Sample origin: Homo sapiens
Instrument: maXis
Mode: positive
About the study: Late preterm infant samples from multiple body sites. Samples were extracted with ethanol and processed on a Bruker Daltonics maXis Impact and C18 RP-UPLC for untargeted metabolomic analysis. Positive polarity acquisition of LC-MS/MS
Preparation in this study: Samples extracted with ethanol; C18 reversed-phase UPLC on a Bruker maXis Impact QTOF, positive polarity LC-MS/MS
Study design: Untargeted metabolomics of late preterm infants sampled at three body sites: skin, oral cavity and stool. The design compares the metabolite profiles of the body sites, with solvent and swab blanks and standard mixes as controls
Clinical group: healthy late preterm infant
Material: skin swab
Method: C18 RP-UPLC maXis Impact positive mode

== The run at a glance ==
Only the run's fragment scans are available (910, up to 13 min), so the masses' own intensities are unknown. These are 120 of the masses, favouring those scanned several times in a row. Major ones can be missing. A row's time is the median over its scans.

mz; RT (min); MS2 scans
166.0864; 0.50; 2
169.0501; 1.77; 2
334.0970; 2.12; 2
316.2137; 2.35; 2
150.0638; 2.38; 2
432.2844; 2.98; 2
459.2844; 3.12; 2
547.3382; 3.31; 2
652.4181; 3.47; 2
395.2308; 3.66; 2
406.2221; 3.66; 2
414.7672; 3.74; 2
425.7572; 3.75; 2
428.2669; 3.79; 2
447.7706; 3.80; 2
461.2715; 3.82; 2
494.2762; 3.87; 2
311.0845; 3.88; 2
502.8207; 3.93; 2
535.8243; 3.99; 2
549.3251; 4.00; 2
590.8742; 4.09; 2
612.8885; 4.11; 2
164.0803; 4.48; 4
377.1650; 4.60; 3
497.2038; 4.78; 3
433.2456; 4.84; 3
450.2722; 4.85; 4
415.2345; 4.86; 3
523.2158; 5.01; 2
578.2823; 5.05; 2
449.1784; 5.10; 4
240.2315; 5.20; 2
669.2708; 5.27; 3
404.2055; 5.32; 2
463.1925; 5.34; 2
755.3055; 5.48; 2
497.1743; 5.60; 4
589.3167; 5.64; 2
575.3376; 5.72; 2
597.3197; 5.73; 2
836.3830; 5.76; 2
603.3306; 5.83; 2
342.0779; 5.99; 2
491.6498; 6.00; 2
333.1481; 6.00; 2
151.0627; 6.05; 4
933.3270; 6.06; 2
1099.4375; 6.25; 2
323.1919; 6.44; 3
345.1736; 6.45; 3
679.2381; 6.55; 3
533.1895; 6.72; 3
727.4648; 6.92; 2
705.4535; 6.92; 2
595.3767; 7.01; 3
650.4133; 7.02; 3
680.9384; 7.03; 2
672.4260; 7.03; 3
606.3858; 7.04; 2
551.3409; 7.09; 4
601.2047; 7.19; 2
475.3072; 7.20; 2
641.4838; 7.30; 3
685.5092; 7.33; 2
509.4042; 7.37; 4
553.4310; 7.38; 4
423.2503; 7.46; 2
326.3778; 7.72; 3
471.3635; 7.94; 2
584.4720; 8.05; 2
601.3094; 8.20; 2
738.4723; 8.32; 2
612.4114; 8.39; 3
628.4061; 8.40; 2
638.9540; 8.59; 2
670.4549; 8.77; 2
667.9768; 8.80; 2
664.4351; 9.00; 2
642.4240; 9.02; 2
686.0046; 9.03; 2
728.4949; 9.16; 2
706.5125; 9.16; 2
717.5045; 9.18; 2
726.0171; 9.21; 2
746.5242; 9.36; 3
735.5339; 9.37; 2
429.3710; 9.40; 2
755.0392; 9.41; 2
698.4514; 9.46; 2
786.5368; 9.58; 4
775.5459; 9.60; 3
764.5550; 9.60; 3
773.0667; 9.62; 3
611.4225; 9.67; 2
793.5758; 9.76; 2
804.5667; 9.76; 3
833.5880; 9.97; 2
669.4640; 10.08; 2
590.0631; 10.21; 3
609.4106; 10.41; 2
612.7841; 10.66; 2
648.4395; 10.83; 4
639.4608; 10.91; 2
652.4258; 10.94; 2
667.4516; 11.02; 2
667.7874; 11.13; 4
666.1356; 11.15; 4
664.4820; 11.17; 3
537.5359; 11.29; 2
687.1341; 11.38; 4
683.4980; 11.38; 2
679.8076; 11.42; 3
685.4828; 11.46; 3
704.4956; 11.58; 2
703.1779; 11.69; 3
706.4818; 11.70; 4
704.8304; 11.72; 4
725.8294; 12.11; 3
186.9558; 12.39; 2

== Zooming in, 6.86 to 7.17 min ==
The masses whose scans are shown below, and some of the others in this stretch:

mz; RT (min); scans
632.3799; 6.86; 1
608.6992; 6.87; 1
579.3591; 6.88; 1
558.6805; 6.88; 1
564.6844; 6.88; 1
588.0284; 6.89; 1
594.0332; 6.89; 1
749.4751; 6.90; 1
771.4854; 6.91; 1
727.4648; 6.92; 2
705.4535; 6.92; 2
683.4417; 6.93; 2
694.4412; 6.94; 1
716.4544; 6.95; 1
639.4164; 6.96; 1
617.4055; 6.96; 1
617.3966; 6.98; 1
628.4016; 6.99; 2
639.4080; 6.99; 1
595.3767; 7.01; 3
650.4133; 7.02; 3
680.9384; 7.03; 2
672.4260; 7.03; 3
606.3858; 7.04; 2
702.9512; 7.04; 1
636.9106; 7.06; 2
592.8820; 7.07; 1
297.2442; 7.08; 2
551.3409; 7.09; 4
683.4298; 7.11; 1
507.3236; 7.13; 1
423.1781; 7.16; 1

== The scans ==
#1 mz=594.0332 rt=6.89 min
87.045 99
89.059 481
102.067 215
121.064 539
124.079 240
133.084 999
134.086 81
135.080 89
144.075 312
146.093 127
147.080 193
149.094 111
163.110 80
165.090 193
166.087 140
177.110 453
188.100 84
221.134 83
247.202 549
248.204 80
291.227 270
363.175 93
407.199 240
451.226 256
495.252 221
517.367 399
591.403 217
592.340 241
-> Small ions: 144.075 C5H10N3O2+, 89.059 C4H9O2+, 87.045 C4H7O2+. Commonly read as 89.059 (polyethylene glycol unit), though other structures fit. No formula scored well. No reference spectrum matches.

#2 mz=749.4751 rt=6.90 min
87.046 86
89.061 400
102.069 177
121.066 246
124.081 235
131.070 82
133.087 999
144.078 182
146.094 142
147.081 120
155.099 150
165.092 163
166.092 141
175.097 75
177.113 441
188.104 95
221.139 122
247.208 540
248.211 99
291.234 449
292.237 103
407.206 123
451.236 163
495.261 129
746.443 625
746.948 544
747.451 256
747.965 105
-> Small ions: 89.061 C4H9O2+, 87.046 C4H7O2+. Commonly read as 89.061 (polyethylene glycol unit), though other structures fit. No formula scored well. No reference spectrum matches.

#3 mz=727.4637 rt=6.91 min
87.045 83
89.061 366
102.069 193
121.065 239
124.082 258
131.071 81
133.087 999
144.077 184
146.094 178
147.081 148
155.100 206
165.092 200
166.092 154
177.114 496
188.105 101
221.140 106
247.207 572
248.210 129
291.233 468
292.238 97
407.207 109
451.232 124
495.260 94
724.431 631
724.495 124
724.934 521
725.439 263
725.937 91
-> Small ions: 89.061 C4H9O2+, 87.045 C4H7O2+. Commonly read as 89.061 (polyethylene glycol unit), though other structures fit. No formula scored well. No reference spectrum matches.

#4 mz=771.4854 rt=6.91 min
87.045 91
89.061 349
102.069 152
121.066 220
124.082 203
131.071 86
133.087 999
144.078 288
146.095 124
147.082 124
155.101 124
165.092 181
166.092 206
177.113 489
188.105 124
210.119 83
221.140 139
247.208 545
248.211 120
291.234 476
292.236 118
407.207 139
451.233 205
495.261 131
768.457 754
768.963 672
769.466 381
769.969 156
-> Small ions: 89.061 C4H9O2+, 87.045 C4H7O2+. Commonly read as 89.061 (polyethylene glycol unit), though other structures fit. No formula scored well. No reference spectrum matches.

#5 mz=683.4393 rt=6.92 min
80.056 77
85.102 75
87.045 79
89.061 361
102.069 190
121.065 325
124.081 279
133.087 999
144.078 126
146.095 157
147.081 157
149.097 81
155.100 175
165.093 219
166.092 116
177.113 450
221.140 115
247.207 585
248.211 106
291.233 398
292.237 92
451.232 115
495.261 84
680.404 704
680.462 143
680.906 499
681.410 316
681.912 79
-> Tentatively CCCCCCCCCc1ccc(OCCOCCOCCOCCOCCOCCOCCOCCOCCOCCO)cc1 (C35H64O11, [M+Na]+). This scan alone may not settle the call.
Peaks:
m/z 85.102 C6H13+
m/z 87.045 C4H7O2+
m/z 89.061 C4H9O2+
m/z 121.065 C8H9O+
m/z 133.087 C6H13O3+
m/z 147.081 C10H11O+
m/z 149.097 C10H13O+
m/z 165.093 C10H13O2+
m/z 177.113 C8H17O4+
m/z 221.140 C10H21O5+
m/z 247.207 C17H27O+
m/z 451.232 C22H36NaO8+
m/z 495.261 C24H40NaO9+
Chance of each structure for C35H64O11 [M+Na]+:
CCCCCCCCCc1ccc(OCCOCCOCCOCCOCCOCCOCCOCCOCCOCCO)cc1 (52%)
none of these (48%)

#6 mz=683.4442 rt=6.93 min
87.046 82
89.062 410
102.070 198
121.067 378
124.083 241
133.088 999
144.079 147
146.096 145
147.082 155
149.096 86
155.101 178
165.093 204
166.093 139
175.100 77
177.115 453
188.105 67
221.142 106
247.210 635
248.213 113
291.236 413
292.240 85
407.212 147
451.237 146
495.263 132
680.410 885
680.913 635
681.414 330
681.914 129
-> Small ions: 89.062 C4H9O2+, 87.046 C4H7O2+. Commonly read as 89.062 (polyethylene glycol unit), though other structures fit. No formula scored well. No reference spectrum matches.

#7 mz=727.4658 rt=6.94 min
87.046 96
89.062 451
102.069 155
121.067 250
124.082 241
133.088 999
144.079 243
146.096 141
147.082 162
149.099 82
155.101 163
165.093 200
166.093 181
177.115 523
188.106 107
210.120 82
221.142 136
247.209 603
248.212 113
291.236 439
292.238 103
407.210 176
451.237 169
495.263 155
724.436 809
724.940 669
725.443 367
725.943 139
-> Tentative composition C37H68NaO12+. This ion alone may not settle the call.

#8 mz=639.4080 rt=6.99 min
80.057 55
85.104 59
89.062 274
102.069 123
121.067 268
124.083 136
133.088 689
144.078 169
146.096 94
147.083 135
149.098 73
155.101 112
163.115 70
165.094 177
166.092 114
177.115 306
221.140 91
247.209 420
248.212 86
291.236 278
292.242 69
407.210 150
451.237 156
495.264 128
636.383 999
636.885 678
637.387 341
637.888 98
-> Tentative composition C33H60NaO10+. This scan alone may not settle the call.

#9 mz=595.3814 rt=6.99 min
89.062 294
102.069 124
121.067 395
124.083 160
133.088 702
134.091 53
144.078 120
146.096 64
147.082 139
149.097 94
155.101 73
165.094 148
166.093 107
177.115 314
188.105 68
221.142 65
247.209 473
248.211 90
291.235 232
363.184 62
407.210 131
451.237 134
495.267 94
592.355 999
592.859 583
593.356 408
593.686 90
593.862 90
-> Tentative composition C31H56NaO9+. This scan alone may not settle the call.

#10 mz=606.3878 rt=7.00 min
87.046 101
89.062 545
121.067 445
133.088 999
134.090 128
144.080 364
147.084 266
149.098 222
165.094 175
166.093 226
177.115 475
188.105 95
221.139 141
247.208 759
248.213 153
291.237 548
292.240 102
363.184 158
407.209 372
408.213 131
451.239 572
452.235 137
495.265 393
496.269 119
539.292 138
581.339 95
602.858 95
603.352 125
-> Small ions: 89.062 C4H9O2+, 87.046 C4H7O2+. Commonly read as 89.062 (polyethylene glycol unit), though other structures fit. No formula scored well. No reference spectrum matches.

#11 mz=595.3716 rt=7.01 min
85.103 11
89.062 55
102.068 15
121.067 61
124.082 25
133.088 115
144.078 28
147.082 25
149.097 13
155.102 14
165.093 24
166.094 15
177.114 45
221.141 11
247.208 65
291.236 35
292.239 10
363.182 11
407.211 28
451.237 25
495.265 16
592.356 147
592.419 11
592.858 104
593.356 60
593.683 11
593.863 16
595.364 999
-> Small ions: 89.062 C4H9O2+. Commonly read as 89.062 (polyethylene glycol unit), though other structures fit. No formula scored well. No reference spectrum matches.

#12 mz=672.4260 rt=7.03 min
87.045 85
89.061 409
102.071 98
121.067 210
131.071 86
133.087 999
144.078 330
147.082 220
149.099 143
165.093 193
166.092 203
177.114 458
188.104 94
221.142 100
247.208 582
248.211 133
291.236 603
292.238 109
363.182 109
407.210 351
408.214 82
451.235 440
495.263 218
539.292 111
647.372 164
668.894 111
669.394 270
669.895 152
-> Small ions: 89.061 C4H9O2+, 87.045 C4H7O2+. Commonly read as 89.061 (polyethylene glycol unit), though other structures fit. No formula scored well. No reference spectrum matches.

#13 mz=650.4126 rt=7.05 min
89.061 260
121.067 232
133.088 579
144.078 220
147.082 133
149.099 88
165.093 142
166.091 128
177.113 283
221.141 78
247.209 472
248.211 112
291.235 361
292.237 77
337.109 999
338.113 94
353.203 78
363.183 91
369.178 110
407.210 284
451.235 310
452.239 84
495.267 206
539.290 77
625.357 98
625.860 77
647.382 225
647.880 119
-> Small ions: 89.061 C4H9O2+. Commonly read as 89.061 (polyethylene glycol unit), though other structures fit. No formula scored well. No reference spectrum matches.

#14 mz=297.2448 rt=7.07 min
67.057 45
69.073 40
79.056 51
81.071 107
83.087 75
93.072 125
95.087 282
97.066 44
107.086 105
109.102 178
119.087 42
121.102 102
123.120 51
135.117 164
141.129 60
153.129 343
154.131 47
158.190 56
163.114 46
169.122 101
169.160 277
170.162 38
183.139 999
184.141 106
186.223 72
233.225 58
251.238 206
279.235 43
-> Ion formula C18H33O3+; adduct and structure open. This scan alone may not settle the call.
Peaks:
m/z 79.056 C6H7+
m/z 81.071 C6H9+
m/z 83.087 C6H11+
m/z 93.072 C7H9+
m/z 95.087 C7H11+
m/z 97.066 C6H9O+
m/z 107.086 C8H11+
m/z 109.102 C8H13+
m/z 119.087 C9H11+
m/z 121.102 C9H13+
m/z 135.117 C10H15+
m/z 141.129 C9H17O+
m/z 153.129 C10H17O+
m/z 163.114 C11H15O+
m/z 169.122 C10H17O2+
m/z 169.160 C11H21O+
m/z 183.139 C11H19O2+
m/z 233.225 C17H29+ (CH2O2 + H2O lost)
m/z 251.238 C17H31O+ (CH2O2 lost)
m/z 279.235 C18H31O2+ (H2O lost)

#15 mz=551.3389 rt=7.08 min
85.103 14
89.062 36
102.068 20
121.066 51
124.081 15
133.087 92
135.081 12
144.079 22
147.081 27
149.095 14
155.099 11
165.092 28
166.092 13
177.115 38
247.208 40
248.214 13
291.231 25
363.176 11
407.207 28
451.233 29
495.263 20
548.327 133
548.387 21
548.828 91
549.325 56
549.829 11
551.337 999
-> Small ions: 89.062 C4H9O2+, 85.103 C6H13+. Commonly read as 89.062 (polyethylene glycol unit), though other structures fit. No formula scored well. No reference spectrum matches.

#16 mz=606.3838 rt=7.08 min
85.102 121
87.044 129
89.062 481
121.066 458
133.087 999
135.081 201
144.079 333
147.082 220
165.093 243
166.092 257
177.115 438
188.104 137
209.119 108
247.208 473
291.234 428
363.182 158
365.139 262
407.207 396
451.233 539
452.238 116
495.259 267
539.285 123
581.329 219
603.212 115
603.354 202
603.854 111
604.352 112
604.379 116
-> Small ions: 89.062 C4H9O2+, 87.044 C4H7O2+, 85.102 C6H13+. Commonly read as 89.062 (polyethylene glycol unit), though other structures fit. No formula scored well. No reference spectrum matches.

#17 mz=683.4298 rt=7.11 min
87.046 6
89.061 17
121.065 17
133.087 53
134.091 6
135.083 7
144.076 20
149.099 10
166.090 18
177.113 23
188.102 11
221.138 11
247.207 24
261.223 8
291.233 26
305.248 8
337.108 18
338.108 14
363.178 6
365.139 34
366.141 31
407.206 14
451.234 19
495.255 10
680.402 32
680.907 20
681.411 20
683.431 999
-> Tentatively CCCCCCCCCc1ccc(OCCOCCOCCOCCOCCOCCOCCOCCOCCOCCO)cc1 (C35H64O11, [M+Na]+).
Peaks:
m/z 89.061 C4H9O2+
m/z 121.065 C8H9O+
m/z 133.087 C6H13O3+
m/z 177.113 C8H17O4+
m/z 221.138 C10H21O5+
m/z 247.207 C17H27O+
m/z 261.223 C18H29O+
m/z 407.206 C20H32NaO7+
m/z 451.234 C22H36NaO8+
m/z 495.255 C24H40NaO9+
m/z 683.431 precursor
Chance of each structure for C35H64O11 [M+Na]+:
CCCCCCCCCc1ccc(OCCOCCOCCOCCOCCOCCOCCOCCOCCOCCO)cc1 (58%)
none of these (42%)

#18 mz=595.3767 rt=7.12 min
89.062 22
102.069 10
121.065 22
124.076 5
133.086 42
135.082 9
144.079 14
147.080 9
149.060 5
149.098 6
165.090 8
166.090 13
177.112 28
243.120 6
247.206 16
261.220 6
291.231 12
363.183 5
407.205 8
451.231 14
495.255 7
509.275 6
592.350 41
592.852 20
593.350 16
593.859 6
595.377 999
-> Tentative composition C31H56NaO9+. This ion alone may not settle the call.
Peaks:
m/z 121.065 C8H9O+
m/z 135.082 C9H11O+
m/z 149.060 C9H9O2+
m/z 149.098 C10H13O+
m/z 407.205 C20H32NaO7+
m/z 451.231 C22H36NaO8+
m/z 495.255 C24H40NaO9+
m/z 509.275 C25H42NaO9+ (C6H14 lost)
m/z 595.377 precursor

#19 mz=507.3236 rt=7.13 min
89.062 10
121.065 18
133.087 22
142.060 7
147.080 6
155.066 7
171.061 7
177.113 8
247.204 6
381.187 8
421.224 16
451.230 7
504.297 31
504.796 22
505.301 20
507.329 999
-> Small ions: 142.060 C5H8N3O2+, 89.062 C4H9O2+. Commonly read as 89.062 (polyethylene glycol unit), though other structures fit. No formula scored well. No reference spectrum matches.

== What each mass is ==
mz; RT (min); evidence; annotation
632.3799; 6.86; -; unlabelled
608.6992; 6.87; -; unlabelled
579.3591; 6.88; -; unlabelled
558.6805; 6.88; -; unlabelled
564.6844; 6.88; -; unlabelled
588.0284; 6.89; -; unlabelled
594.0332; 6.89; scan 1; unlabelled
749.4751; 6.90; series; likely an ethoxylated polymer, one of a series 44.026 Da apart in neutral mass
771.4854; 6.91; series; likely an ethoxylated polymer, one of a series 44.026 Da apart in neutral mass
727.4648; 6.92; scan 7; tentatively C37H68NaO12+, in a PEG-type series, so probably a contaminant
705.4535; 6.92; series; likely an ethoxylated polymer, one of a series 44.026 Da apart in neutral mass
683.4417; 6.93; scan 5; tentatively CCCCCCCCCc1ccc(OCCOCCOCCOCCOCCOCCOCCOCCOCCOCCO)cc1, C35H64O11 [M+Na]+, usually a lab contaminant
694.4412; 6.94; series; likely an ethoxylated polymer, one of a series 44.026 Da apart in neutral mass
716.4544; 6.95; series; likely an ethoxylated polymer, one of a series 44.026 Da apart in neutral mass
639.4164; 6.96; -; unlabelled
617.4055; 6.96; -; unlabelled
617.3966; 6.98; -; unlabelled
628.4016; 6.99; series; likely an ethoxylated polymer, one of a series 44.026 Da apart in neutral mass
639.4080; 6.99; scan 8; tentatively C33H60NaO10+
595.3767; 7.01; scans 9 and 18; tentatively C31H56NaO9+
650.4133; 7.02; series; likely an ethoxylated polymer, one of a series 44.026 Da apart in neutral mass
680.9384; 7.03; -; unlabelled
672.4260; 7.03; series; likely an ethoxylated polymer, one of a series 44.026 Da apart in neutral mass
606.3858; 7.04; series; likely an ethoxylated polymer, one of a series 44.026 Da apart in neutral mass
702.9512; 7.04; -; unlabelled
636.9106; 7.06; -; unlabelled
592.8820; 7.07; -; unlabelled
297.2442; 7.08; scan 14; probably C18H33O3+
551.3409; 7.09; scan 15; unlabelled
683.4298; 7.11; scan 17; tentatively CCCCCCCCCc1ccc(OCCOCCOCCOCCOCCOCCOCCOCCOCCOCCO)cc1, C35H64O11 [M+Na]+, usually a lab contaminant
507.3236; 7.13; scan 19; unlabelled
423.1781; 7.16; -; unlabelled